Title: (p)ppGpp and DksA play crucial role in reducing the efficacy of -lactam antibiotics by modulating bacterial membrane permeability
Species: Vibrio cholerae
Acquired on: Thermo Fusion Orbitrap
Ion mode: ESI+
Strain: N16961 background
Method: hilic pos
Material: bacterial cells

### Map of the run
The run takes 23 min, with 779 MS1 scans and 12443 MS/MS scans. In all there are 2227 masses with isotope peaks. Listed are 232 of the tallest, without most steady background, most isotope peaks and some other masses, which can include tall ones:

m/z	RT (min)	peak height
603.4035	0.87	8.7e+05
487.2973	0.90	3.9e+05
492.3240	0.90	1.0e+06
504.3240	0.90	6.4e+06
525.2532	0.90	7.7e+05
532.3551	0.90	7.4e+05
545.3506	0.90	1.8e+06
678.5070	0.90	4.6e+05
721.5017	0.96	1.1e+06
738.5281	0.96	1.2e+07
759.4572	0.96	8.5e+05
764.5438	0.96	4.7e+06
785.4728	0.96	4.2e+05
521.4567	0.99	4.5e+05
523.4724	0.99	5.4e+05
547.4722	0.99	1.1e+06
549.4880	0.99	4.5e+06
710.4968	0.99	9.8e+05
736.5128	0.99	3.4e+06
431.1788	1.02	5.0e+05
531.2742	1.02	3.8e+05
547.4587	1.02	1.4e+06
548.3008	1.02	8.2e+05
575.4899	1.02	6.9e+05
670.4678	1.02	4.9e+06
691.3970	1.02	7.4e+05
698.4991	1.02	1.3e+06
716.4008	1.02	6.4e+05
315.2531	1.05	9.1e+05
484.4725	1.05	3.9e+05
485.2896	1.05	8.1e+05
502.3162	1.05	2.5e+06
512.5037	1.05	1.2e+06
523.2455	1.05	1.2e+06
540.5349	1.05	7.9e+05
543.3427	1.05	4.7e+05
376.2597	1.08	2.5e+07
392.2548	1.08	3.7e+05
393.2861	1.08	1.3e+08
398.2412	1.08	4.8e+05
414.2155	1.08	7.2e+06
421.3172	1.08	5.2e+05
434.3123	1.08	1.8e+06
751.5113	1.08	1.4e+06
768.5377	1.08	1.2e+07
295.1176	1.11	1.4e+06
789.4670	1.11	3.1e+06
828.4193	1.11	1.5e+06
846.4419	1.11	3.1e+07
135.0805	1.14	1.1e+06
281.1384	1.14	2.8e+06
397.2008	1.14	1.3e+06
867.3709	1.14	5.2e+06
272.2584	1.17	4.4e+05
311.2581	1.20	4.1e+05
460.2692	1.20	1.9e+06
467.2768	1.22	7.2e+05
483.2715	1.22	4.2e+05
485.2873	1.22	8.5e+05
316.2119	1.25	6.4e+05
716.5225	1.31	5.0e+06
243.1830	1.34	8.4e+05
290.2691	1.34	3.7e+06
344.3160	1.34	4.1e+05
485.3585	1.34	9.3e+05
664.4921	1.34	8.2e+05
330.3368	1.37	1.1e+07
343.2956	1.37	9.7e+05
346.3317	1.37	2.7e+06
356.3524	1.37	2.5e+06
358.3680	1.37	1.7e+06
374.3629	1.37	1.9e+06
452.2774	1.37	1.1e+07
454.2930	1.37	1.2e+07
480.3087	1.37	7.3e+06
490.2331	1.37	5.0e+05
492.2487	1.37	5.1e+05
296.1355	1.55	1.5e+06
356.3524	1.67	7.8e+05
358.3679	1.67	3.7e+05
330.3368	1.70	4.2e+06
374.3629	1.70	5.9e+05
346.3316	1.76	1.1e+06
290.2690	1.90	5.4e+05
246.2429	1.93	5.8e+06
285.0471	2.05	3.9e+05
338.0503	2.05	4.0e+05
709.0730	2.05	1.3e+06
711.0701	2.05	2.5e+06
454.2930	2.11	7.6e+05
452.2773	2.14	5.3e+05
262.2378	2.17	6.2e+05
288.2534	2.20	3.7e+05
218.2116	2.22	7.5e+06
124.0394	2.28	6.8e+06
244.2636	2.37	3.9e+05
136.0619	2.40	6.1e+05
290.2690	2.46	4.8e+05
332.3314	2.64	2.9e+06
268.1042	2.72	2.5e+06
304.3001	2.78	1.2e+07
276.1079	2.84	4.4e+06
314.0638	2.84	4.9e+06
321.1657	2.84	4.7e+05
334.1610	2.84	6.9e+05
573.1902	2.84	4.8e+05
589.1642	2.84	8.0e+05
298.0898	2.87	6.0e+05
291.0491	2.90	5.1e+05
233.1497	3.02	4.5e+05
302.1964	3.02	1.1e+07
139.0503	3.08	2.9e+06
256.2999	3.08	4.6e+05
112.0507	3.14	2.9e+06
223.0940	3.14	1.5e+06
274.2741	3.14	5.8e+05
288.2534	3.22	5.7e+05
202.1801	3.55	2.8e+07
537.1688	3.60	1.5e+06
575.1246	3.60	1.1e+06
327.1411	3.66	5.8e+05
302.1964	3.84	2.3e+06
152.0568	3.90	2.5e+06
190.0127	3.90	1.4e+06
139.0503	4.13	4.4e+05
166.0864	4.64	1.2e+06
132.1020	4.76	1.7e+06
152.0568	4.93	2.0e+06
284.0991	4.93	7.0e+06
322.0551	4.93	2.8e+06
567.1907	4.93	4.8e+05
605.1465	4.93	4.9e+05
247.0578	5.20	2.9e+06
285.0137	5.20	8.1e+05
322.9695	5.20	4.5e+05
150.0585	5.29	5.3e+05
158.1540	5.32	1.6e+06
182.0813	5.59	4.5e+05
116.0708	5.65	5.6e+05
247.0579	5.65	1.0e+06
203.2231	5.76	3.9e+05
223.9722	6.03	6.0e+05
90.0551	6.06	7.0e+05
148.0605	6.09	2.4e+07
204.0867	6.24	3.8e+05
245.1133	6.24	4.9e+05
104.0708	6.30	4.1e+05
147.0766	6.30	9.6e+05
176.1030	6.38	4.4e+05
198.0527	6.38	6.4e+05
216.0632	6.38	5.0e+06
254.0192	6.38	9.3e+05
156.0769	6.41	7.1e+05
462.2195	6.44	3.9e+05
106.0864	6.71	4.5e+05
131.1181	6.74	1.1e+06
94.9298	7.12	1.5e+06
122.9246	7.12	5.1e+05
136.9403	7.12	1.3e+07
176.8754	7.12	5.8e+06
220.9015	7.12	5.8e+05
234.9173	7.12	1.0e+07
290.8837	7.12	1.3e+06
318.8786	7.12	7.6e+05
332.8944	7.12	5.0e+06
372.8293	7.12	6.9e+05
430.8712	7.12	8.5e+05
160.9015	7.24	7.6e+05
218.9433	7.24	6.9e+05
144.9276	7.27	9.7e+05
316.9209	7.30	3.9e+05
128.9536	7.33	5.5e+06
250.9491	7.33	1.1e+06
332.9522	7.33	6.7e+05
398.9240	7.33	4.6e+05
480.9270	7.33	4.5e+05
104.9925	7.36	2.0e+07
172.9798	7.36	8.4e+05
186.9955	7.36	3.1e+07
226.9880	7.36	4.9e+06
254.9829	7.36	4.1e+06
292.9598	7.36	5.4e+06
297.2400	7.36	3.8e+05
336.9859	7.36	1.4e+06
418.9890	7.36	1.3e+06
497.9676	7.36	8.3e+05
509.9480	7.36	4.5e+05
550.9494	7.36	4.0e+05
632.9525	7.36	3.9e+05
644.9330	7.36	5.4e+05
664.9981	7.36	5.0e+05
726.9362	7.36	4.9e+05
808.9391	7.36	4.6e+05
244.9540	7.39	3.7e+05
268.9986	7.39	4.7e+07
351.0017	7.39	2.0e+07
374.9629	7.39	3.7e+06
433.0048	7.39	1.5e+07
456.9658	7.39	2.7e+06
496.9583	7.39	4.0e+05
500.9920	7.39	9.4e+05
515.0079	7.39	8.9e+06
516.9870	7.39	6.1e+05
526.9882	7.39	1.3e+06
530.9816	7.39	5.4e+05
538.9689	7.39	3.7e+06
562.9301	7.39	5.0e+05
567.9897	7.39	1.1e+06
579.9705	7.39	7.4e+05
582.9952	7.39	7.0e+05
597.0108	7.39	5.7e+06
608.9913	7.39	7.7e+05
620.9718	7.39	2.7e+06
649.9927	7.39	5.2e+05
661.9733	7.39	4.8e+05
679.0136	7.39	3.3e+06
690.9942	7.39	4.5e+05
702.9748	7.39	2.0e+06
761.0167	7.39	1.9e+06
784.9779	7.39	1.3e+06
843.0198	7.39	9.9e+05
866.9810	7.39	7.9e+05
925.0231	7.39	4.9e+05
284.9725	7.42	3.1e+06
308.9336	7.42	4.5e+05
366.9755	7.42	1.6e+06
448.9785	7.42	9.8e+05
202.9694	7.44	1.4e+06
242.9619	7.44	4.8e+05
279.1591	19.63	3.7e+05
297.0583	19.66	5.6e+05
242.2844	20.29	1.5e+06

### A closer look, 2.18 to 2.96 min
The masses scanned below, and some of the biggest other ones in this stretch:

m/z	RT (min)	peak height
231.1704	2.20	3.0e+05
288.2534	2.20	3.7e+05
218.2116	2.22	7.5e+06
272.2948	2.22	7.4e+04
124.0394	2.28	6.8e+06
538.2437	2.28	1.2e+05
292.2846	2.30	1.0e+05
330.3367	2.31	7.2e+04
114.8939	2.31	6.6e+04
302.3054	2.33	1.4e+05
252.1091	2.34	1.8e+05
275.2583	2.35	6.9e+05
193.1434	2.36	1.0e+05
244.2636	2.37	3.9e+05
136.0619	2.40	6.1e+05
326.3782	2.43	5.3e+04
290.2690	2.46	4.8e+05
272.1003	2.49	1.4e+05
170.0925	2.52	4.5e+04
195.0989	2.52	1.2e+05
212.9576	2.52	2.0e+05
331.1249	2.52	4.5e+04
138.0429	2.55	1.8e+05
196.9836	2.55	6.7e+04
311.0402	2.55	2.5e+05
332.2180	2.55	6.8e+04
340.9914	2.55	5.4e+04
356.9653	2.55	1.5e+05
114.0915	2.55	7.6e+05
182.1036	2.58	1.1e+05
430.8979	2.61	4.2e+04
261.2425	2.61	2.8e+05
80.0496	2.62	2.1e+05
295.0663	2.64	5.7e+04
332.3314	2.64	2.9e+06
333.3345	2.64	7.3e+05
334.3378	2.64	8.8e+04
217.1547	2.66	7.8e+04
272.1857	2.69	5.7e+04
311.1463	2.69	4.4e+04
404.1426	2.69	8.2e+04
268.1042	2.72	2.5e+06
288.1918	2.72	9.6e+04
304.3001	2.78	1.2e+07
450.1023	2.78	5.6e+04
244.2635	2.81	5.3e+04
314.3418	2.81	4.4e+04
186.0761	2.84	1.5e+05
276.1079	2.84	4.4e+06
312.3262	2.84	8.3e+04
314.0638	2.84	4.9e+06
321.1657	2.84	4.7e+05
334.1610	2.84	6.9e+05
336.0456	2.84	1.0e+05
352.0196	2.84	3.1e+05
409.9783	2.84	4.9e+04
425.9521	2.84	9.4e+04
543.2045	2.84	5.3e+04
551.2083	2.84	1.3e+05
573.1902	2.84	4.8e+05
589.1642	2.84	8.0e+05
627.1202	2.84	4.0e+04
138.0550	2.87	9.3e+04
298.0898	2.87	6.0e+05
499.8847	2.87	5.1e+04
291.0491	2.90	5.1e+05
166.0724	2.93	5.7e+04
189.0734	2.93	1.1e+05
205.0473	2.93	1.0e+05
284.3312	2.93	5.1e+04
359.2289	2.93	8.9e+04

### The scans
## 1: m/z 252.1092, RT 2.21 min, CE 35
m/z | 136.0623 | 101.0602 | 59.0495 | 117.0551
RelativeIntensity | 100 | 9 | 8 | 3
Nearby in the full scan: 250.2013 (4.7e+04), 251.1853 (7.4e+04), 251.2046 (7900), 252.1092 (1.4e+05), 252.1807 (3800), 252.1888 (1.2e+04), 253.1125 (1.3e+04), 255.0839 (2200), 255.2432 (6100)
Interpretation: Likely formula C10H13N5O3 ([M+H]+, ion C10H14N5O3+). Confidence 0.99.
Peak formulas, by exact mass:
- 136.0623 C5H6N5+
- 101.0602 C5H9O2+
- 59.0495 C3H7O+
Chance of each structure for C10H13N5O3 [M+H]+:
- Deoxyadenosine, Nc1ncnc2c1ncn2C1CC(O)C(CO)O1 24%
- cordycepin, Nc1ncnc2c1ncn2C1OC(CO)CC1O 8%
- 5'-deoxyadenosine, CC1OC(n2cnc3c(N)ncnc32)C(O)C1O 4%
- other 64%

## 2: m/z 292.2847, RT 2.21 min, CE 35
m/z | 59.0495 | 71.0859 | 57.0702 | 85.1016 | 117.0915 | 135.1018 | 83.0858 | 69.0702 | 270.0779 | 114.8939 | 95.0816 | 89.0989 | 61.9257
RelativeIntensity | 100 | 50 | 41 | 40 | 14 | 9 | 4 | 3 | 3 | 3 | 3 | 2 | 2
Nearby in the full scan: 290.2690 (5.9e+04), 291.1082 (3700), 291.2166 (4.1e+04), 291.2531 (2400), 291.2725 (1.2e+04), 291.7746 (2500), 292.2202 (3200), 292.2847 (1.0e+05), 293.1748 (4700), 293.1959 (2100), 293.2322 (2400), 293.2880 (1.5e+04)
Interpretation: Likely formula C16H34O3 ([M+NH4]+, ion C16H38NO3+). Confidence 0.95.
Peak formulas, by exact mass:
- 135.1018 C6H15O3+
- 117.0915 C6H13O2+
- 85.1016 C6H13+
- 83.0858 C6H11+
- 71.0859 C5H11+
- 59.0495 C3H7O+
- 57.0702 C4H9+

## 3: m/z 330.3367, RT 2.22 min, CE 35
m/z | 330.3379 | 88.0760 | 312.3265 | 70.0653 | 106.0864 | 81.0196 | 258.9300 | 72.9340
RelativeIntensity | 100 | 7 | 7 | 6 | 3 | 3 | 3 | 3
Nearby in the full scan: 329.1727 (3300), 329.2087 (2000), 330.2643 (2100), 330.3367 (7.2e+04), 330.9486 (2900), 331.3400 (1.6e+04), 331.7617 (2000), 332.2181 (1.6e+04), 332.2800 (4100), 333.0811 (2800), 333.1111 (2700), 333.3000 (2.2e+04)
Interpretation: The ion is C20H44NO2+. Confidence 1.00.
Peak formulas, by exact mass:
- 330.3379 precursor
- 312.3265 C20H42NO+ loss of H2O

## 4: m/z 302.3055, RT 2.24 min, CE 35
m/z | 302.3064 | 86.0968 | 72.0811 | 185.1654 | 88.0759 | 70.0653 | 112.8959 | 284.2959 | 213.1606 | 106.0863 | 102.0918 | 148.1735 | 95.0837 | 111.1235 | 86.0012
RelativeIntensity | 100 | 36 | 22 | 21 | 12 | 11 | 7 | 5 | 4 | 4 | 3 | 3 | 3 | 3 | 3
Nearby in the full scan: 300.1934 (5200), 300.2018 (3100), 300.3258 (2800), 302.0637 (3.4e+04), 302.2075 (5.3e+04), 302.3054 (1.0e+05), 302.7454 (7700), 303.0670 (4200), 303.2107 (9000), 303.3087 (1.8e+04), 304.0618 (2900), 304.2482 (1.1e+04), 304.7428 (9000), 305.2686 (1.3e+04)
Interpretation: The ion is C18H40NO2+. Confidence 1.00.
Peak formulas, by exact mass:
- 302.3064 precursor
- 284.2959 C18H38NO+ loss of H2O

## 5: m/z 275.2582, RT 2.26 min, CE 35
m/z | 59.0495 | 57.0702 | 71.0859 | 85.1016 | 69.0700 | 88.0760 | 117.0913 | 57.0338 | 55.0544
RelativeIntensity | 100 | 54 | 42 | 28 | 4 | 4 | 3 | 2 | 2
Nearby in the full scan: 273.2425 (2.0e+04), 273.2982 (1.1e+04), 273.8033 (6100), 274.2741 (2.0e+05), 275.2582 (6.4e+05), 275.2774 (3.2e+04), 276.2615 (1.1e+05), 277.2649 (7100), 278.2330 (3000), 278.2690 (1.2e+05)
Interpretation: Likely formula C16H34O3 ([M+H]+, ion C16H35O3+). Confidence 0.98.
Peak formulas, by exact mass:
- 85.1016 C6H13+
- 71.0859 C5H11+
- 59.0495 C3H7O+
- 57.0702 C4H9+
Chance of each structure for C16H34O3 [M+H]+:
- 1-(1-decoxypropan-2-yloxy)propan-2-ol, CCCCCCCCCCOCC(C)OCC(C)O 11%
- CC(C)CCCC(C)CCOCC(C)OCC(C)O (in silico) 8%
- other 81%

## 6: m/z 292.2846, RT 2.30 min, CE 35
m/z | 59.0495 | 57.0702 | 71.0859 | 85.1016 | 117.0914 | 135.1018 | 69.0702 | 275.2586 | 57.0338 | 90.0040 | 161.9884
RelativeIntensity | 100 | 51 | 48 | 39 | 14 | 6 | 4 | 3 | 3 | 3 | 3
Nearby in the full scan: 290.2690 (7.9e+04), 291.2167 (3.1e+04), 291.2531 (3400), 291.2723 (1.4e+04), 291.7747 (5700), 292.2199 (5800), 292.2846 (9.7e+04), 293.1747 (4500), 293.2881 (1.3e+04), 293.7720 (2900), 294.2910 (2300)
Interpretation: Likely formula C16H34O3 ([M+NH4]+, ion C16H38NO3+). Confidence 0.95.
Peak formulas, by exact mass:
- 135.1018 C6H15O3+
- 117.0914 C6H13O2+
- 85.1016 C6H13+
- 71.0859 C5H11+
- 59.0495 C3H7O+
- 57.0702 C4H9+

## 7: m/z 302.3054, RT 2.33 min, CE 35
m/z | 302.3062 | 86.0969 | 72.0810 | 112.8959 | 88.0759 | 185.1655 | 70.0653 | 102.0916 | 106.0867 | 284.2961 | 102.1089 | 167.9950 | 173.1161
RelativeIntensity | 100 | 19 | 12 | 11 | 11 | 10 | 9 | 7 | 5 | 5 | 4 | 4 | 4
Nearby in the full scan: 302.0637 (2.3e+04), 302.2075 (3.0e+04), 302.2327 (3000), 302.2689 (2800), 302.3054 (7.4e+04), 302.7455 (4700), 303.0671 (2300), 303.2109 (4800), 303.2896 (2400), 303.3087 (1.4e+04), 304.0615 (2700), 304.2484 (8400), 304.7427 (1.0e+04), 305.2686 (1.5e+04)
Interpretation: The ion is C18H40NO2+. Confidence 1.00.
Peak formulas, by exact mass:
- 302.3062 precursor
- 284.2961 C18H38NO+ loss of H2O

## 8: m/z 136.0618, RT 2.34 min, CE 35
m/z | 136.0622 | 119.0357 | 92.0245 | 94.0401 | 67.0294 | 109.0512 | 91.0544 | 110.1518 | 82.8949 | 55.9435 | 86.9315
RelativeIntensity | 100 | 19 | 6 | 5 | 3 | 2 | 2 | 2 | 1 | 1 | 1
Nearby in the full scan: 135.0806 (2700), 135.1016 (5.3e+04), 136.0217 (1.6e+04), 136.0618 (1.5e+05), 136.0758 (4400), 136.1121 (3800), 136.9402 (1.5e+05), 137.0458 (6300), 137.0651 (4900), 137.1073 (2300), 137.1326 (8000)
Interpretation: The ion is C5H6N5+. Confidence 1.00. Class: Imidazopyrimidines.
Peak formulas, by exact mass:
- 136.0622 precursor
- 119.0357 C5H3N4+ loss of NH3
- 109.0512 C4H5N4+ loss of HCN
- 94.0401 C4H4N3+ loss of CH2N2
- 92.0245 C4H2N3+ loss of CH4N2
- 67.0294 C3H3N2+ loss of C2H3N3

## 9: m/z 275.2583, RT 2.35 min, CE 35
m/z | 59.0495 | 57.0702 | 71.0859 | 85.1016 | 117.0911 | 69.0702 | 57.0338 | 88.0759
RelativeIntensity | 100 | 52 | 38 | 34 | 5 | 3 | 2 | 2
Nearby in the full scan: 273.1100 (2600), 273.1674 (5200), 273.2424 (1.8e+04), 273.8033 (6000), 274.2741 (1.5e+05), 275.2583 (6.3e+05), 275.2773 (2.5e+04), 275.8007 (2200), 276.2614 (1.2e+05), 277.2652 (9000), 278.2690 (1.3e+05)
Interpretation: Likely formula C16H34O3 ([M+H]+, ion C16H35O3+). Confidence 0.99.
Peak formulas, by exact mass:
- 117.0911 C6H13O2+
- 85.1016 C6H13+
- 71.0859 C5H11+
- 59.0495 C3H7O+
- 57.0702 C4H9+
Chance of each structure for C16H34O3 [M+H]+:
- 1-(1-decoxypropan-2-yloxy)propan-2-ol, CCCCCCCCCCOCC(C)OCC(C)O 11%
- CC(C)CCCC(C)CCOCC(C)OCC(C)O (in silico) 8%
- other 81%

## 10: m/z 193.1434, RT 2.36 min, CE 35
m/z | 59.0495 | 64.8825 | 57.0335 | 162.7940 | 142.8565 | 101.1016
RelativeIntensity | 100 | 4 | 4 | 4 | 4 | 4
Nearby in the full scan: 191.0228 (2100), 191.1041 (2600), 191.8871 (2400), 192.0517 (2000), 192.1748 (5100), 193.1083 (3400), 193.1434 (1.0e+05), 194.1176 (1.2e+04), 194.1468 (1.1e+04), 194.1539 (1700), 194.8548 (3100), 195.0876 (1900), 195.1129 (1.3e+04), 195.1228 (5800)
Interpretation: Likely formula C9H20O4 ([M+H]+, ion C9H21O4+). Confidence 0.97. Class: Organooxygen compounds.
Peak formulas, by exact mass:
- 59.0495 C3H7O+
- 57.0335 C3H5O+
Chance of each structure for C9H20O4 [M+H]+:
- 2-[2-(2-hydroxypropoxy)propoxy]propan-1-ol, CC(O)COC(C)COC(C)CO 19%
- 1-[2-(2-hydroxypropoxy)propoxy]propan-2-ol, CC(O)COCC(C)OCC(C)O 10%
- 3-[3-(3-hydroxypropoxy)propoxy]propan-1-ol, OCCCOCCCOCCCO 7%
- other 64%

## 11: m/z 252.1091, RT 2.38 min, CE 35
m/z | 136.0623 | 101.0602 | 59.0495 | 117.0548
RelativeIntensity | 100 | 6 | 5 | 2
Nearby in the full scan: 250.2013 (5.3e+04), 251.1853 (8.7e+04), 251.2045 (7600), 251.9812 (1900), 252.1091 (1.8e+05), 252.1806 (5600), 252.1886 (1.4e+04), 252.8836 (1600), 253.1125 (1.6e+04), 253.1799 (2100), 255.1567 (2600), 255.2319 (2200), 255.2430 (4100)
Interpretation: Deoxyadenosine, C10H13N5O3, [M+H]+, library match (level 2). SMILES Nc1ncnc2c1ncn2C1CC(O)C(CO)O1 The spectrum does not separate it from 5'-deoxyadenosine (CC1OC(n2cnc3c(N)ncnc32)C(O)C1O). (Nucleosides, nucleotides, and analogues / Purine nucleosides).
Peak formulas, by exact mass:
- 136.0623 C5H6N5+
- 117.0548 C5H9O3+

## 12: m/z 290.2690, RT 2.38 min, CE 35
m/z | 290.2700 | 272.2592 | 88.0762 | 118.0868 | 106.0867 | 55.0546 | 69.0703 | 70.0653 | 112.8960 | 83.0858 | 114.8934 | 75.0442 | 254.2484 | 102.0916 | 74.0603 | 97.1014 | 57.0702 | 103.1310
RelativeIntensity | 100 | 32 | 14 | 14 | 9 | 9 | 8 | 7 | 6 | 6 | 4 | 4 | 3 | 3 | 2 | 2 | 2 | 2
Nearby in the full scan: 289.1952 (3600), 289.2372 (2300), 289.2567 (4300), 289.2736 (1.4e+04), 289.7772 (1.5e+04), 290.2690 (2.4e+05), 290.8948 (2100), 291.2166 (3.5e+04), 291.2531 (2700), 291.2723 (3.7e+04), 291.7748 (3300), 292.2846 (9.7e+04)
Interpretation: Likely formula C16H35NO3 ([M+H]+, ion C16H36NO3+). Confidence 0.97. Class: Organonitrogen compounds.
Peak formulas, by exact mass:
- 290.2700 precursor
- 272.2592 C16H34NO2+ loss of H2O
- 254.2484 C16H32NO+ loss of 2 H2O
- 118.0868 C5H12NO2+
- 106.0867 C4H12NO2+
- 102.0916 C5H12NO+
- 97.1014 C7H13+
- 88.0762 C4H10NO+
- 83.0858 C6H11+
- 75.0442 C3H7O2+
- 74.0603 C3H8NO+
- 70.0653 C4H8N+
- 69.0703 C5H9+
- 57.0702 C4H9+
- 55.0546 C4H7+
Chance of each structure for C16H35NO3 [M+H]+:
- 1-[bis(2-hydroxyethyl)amino]dodecan-2-ol, CCCCCCCCCCC(O)CN(CCO)CCO 14%
- other 86%

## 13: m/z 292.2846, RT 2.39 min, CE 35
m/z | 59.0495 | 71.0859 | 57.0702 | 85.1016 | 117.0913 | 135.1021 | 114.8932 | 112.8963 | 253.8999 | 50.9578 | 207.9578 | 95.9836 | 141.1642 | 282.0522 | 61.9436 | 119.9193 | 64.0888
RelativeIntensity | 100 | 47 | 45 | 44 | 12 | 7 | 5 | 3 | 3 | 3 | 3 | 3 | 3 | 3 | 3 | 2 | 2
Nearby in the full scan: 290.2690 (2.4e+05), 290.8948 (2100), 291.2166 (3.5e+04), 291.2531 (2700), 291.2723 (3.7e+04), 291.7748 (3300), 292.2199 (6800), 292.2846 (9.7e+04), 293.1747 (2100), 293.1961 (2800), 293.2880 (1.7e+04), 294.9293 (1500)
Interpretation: Likely formula C16H34O3 ([M+NH4]+, ion C16H38NO3+). Confidence 0.95.
Peak formulas, by exact mass:
- 135.1021 C6H15O3+
- 117.0913 C6H13O2+
- 85.1016 C6H13+
- 71.0859 C5H11+
- 59.0495 C3H7O+
- 57.0702 C4H9+

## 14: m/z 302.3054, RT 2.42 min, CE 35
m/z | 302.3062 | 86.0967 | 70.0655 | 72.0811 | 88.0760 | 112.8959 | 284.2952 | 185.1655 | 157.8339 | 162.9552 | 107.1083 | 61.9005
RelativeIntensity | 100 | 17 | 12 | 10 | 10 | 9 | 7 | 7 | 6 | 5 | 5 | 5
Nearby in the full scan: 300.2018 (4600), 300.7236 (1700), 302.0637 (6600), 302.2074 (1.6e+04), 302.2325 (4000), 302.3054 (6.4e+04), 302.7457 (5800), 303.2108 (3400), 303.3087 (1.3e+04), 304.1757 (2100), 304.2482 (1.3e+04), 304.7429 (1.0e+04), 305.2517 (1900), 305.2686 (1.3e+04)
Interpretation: The ion is C18H40NO2+. Confidence 1.00.
Peak formulas, by exact mass:
- 302.3062 precursor
- 284.2952 C18H38NO+ loss of H2O

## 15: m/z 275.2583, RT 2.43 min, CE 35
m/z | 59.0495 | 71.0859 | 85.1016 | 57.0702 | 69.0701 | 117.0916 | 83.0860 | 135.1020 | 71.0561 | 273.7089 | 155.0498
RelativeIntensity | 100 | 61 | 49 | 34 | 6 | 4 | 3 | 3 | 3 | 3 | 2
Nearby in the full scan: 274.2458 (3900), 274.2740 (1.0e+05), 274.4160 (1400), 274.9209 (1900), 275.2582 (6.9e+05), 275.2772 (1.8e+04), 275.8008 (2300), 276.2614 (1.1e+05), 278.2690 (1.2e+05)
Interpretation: Likely formula C16H34O3 ([M+H]+, ion C16H35O3+). Confidence 0.99.
Peak formulas, by exact mass:
- 85.1016 C6H13+
- 71.0859 C5H11+
- 69.0701 C5H9+
- 59.0495 C3H7O+
- 57.0702 C4H9+
Chance of each structure for C16H34O3 [M+H]+:
- 1-(1-decoxypropan-2-yloxy)propan-2-ol, CCCCCCCCCCOCC(C)OCC(C)O 11%
- CC(C)CCCC(C)CCOCC(C)OCC(C)O (in silico) 8%
- other 81%

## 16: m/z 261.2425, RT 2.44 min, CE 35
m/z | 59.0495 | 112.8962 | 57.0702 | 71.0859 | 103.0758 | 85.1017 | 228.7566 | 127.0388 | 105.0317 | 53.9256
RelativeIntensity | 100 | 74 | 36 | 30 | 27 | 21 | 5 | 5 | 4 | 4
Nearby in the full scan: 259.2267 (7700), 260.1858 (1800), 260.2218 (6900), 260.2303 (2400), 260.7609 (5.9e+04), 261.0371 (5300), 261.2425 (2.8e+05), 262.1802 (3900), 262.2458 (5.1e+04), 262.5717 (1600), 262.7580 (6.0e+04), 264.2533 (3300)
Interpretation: Likely formula C15H32O3 ([M+H]+, ion C15H33O3+). Confidence 0.97. Class: Organooxygen compounds.
Peak formulas, by exact mass:
- 103.0758 C5H11O2+
- 85.1017 C6H13+
- 71.0859 C5H11+
- 59.0495 C3H7O+
- 57.0702 C4H9+
Chance of each structure for C15H32O3 [M+H]+:
- 1-[2-(2-methoxyethoxy)ethoxy]decane, CCCCCCCCCCOCCOCCOC 45%
- other 55%

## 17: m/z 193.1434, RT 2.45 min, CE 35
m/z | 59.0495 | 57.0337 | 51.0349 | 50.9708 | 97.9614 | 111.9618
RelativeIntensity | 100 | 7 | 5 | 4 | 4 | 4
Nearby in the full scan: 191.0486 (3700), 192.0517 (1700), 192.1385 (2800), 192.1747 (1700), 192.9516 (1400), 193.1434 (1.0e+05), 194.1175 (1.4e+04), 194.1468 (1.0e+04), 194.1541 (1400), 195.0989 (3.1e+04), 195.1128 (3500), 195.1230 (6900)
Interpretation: The ion is C9H21O4+. Confidence 0.93.
Peak formulas, by exact mass:
- 59.0495 C3H7O+
- 57.0337 C3H5O+
Chance of each structure for C9H20O4 [M+H]+:
- 2-[2-(2-hydroxypropoxy)propoxy]propan-1-ol, CC(O)COC(C)COC(C)CO 26%
- CC(CO)OCCCOCCCO (in silico) 4%
- other 70%

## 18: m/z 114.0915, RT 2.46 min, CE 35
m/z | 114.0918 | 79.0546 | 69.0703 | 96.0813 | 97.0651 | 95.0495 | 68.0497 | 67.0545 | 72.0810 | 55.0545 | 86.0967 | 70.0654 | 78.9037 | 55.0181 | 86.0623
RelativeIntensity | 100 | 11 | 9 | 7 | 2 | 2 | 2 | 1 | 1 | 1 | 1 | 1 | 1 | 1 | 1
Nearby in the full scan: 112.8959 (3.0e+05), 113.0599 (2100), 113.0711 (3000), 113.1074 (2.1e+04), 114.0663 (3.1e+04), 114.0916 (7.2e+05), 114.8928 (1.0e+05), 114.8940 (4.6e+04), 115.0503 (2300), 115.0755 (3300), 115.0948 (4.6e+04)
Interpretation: The ion is C6H12NO+. Confidence 1.00.
Peak formulas, by exact mass:
- 114.0918 precursor
- 97.0651 C6H9O+ loss of NH3
- 96.0813 C6H10N+ loss of H2O
- 86.0967 C5H12N+ loss of CO
- 79.0546 C6H7+ loss of H2O + NH3
- 72.0810 C4H10N+ loss of C2H2O
- 70.0654 C4H8N+ loss of C2H4O
- 69.0703 C5H9+ loss of CH3NO
- 68.0497 C4H6N+ loss of C2H6O
- 67.0545 C5H7+ loss of CH5NO
- 55.0545 C4H7+ loss of C2H5NO
- 55.0181 C3H3O+ loss of C3H9N

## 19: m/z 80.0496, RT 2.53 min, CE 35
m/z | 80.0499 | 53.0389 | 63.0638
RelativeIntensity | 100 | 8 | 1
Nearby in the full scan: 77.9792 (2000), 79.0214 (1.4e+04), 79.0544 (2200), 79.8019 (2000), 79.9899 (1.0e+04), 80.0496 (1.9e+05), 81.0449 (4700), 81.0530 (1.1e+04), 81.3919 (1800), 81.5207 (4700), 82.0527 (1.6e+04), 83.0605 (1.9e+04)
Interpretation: The ion is C5H6N+. A better scan would help confirm this. Confidence 0.98.
Peak formulas, by exact mass:
- 80.0499 precursor
- 53.0389 C4H5+ loss of HCN

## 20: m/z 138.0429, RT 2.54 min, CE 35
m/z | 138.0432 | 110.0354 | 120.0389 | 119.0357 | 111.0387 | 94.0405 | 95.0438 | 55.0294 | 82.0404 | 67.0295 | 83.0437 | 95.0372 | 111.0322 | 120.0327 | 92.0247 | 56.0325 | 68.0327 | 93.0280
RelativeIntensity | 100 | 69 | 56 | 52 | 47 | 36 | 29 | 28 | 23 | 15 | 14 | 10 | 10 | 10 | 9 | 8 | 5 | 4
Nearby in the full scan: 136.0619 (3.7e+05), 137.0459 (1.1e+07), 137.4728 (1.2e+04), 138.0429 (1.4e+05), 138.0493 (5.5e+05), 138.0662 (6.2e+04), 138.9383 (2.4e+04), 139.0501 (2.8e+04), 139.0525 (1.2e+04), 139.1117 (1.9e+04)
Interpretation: Unknown. The spectrum may be mixed.

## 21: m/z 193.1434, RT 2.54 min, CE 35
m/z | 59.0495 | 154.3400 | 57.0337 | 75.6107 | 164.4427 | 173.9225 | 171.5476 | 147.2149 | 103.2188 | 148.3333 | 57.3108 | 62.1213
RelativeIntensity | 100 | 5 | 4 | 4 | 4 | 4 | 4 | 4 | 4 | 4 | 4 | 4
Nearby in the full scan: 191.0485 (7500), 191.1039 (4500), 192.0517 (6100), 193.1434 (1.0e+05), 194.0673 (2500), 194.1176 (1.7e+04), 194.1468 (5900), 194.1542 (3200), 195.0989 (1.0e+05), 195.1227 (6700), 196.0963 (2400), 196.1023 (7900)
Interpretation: Likely formula C9H20O4 ([M+H]+, ion C9H21O4+). Confidence 0.72.
Peak formulas, by exact mass:
- 59.0495 C3H7O+
- 57.0337 C3H5O+

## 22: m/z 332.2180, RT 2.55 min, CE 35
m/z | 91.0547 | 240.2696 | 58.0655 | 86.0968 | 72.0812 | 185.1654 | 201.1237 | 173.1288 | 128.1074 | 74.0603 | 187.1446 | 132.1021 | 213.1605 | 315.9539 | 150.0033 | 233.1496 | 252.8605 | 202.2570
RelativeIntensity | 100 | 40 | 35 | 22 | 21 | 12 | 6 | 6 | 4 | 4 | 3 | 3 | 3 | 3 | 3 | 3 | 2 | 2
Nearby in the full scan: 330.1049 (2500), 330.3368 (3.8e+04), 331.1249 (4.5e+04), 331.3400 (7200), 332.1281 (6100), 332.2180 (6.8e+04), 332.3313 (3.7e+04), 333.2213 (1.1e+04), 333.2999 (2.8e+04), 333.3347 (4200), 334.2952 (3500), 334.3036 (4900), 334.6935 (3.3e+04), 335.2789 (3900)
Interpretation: Likely formula C15H29N3O5 ([M+H]+, ion C15H30N3O5+). Confidence 0.94.
Peak formulas, by exact mass:
- 201.1237 C9H17N2O3+
- 185.1654 C10H21N2O+
- 173.1288 C8H17N2O2+
- 128.1074 C7H14NO+
- 91.0547 C7H7+
- 86.0968 C5H12N+
- 74.0603 C3H8NO+
- 72.0812 C4H10N+
- 58.0655 C3H8N+
Chance of each structure for C15H29N3O5 [M+H]+:
- Ile-Thr-Val, CCC(C)C(N)C(=O)NC(C(=O)NC(C(=O)O)C(C)C)C(C)O 50%
- Leu-Thr-Val, CC(C)CC(N)C(=O)NC(C(=O)NC(C(=O)O)C(C)C)C(C)O 8%
- other 42%

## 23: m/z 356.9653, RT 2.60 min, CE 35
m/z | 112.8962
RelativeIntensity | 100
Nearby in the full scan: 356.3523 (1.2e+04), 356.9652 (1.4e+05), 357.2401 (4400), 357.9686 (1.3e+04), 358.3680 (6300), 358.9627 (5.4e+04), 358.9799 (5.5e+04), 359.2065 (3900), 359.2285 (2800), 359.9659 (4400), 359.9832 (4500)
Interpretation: Likely inorganic or metal-containing ion. Confidence 0.65.

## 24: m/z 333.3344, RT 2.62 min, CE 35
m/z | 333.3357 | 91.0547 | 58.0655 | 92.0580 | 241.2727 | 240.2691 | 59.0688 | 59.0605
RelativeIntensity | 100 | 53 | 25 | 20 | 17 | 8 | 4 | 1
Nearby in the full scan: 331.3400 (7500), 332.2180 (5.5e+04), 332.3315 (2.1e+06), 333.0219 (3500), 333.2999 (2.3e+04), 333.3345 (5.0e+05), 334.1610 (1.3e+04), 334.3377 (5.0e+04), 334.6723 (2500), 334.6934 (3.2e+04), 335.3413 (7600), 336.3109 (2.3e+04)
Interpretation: Likely Benzyl-dimethyl-tetradecylammonium, CCCCCCCCCCCCCC[N+](C)(C)Cc1ccccc1 or a close isomer (C23H42N, [M]+). Confidence 0.79. Class: Benzene and substituted derivatives. The selected precursor is its M+1 isotope peak.

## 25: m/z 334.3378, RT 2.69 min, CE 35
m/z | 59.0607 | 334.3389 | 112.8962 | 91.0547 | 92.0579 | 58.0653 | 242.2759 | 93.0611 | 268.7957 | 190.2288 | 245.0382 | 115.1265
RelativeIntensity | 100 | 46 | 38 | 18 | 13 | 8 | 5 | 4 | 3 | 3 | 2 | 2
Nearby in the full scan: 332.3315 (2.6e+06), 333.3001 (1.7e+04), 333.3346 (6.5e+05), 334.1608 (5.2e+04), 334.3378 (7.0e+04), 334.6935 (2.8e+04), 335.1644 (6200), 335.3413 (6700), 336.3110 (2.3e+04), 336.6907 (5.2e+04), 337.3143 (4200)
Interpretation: Unassigned. The spectrum may be mixed.

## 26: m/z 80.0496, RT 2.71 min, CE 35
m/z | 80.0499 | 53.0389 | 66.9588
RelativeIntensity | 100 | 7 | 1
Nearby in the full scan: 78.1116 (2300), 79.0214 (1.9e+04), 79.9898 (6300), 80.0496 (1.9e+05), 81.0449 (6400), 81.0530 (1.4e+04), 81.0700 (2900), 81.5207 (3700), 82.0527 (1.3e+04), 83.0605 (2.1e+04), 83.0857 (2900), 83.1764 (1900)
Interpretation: The ion is C5H6N+. A better scan would help confirm this. Confidence 0.97.
Peak formulas, by exact mass:
- 80.0499 precursor
- 53.0389 C4H5+ loss of HCN

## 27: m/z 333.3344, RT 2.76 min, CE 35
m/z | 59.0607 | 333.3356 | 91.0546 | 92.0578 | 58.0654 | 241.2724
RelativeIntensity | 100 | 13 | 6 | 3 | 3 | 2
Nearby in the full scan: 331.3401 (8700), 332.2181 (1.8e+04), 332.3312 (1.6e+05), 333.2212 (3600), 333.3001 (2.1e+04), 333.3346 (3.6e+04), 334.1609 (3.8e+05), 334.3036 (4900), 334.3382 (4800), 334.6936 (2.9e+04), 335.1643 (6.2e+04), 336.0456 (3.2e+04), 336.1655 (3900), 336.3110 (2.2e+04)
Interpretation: The ion is C23H42N+. The selected precursor is its M+1 isotope peak.

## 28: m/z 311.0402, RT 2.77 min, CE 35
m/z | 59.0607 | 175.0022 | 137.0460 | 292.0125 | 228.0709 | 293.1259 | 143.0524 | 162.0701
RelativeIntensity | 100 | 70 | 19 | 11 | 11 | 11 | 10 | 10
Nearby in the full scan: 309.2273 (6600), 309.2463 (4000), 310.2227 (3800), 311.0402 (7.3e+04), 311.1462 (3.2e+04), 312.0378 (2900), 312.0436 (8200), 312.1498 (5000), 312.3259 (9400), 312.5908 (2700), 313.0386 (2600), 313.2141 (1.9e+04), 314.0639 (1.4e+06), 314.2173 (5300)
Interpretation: The ion is C10H8KN8O2+. Another ion of the same compound would help confirm this.

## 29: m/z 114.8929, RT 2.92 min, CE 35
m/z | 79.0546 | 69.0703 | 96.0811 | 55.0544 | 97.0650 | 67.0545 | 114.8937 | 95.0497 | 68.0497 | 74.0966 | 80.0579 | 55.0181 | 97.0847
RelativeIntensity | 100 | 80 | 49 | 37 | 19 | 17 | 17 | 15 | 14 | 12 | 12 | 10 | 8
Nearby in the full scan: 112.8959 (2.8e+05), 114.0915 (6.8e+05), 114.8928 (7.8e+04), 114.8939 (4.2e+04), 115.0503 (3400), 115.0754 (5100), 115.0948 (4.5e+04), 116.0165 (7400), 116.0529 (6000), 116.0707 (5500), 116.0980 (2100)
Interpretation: Not annotated. The spectrum may be mixed.

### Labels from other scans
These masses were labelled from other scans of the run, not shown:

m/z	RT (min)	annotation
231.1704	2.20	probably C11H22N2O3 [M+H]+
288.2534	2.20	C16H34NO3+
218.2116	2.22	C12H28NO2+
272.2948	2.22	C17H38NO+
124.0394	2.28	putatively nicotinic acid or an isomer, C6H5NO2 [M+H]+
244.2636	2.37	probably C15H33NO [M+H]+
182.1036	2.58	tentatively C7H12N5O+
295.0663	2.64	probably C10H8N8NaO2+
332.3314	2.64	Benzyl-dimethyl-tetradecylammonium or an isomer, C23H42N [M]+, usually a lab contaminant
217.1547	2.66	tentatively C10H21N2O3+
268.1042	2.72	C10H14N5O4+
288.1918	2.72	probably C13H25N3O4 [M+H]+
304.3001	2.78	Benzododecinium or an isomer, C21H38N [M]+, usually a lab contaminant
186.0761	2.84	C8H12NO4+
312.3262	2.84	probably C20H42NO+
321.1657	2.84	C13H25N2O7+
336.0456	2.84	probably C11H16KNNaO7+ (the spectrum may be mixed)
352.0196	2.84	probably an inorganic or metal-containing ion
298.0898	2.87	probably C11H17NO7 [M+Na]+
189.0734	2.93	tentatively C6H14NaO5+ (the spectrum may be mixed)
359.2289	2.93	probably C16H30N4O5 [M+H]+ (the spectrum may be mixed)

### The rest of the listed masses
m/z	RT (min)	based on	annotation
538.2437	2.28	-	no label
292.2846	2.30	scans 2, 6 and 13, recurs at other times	probably C16H34O3 [M+NH4]+ (perhaps background, or a peak's tail)
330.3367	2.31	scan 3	C20H44NO2+
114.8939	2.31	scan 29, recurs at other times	no label (perhaps background, or a peak's tail)
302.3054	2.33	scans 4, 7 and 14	C18H40NO2+
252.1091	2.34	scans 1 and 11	putatively Deoxyadenosine or an isomer, C10H13N5O3 [M+H]+
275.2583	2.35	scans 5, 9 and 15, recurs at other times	probably C16H34O3 [M+H]+ (perhaps background, or a peak's tail)
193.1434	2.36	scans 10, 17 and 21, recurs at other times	probably C9H20O4 [M+H]+ (perhaps background, or a peak's tail)
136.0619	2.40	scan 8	C5H6N5+
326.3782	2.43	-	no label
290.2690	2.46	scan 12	probably C16H35NO3 [M+H]+
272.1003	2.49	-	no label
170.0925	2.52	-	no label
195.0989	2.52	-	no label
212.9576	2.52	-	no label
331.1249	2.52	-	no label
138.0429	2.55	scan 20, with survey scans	probably an isotope peak of 137.0459
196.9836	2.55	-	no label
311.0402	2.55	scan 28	probably C10H8KN8O2+
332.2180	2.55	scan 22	probably C15H29N3O5 [M+H]+
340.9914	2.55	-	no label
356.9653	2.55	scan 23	probably an inorganic or metal-containing ion
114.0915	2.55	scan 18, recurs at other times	C6H12NO+ (perhaps background, or a peak's tail)
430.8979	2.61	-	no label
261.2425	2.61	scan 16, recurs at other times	probably C15H32O3 [M+H]+ (perhaps background, or a peak's tail)
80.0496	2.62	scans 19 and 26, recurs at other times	probably C5H6N+ (perhaps background, or a peak's tail)
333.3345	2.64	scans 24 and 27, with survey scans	probably an isotope peak of 332.3314
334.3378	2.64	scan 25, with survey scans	probably an isotope peak of 332.3314
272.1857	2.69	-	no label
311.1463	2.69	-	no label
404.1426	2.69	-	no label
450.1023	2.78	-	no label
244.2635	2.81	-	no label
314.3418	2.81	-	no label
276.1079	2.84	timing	probably [M+H]+ of the molecule that gives 298.0898 (C11H17NO7)
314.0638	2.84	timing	probably [M+K]+ of the molecule that gives 298.0898 (C11H17NO7)
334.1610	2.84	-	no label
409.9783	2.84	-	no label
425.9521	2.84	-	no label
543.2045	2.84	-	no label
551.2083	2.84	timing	probably [2M+H]+ of the molecule that gives 298.0898 (C11H17NO7)
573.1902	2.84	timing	probably [2M+Na]+ of the molecule that gives 298.0898 (C11H17NO7)
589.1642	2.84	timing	probably [2M+K]+ of the molecule that gives 298.0898 (C11H17NO7)
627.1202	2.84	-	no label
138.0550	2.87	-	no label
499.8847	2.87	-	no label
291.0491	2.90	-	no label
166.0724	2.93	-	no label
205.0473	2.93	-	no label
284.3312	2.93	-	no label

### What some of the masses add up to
- At 2.87 min, 6 masses probably come from one molecule, C11H17NO7: 298.0898 [M+Na]+, 276.1079 [M+H]+, 314.0638 [M+K]+, 551.2083 [2M+H]+, 573.1902 [2M+Na]+ and 589.1642 [2M+K]+.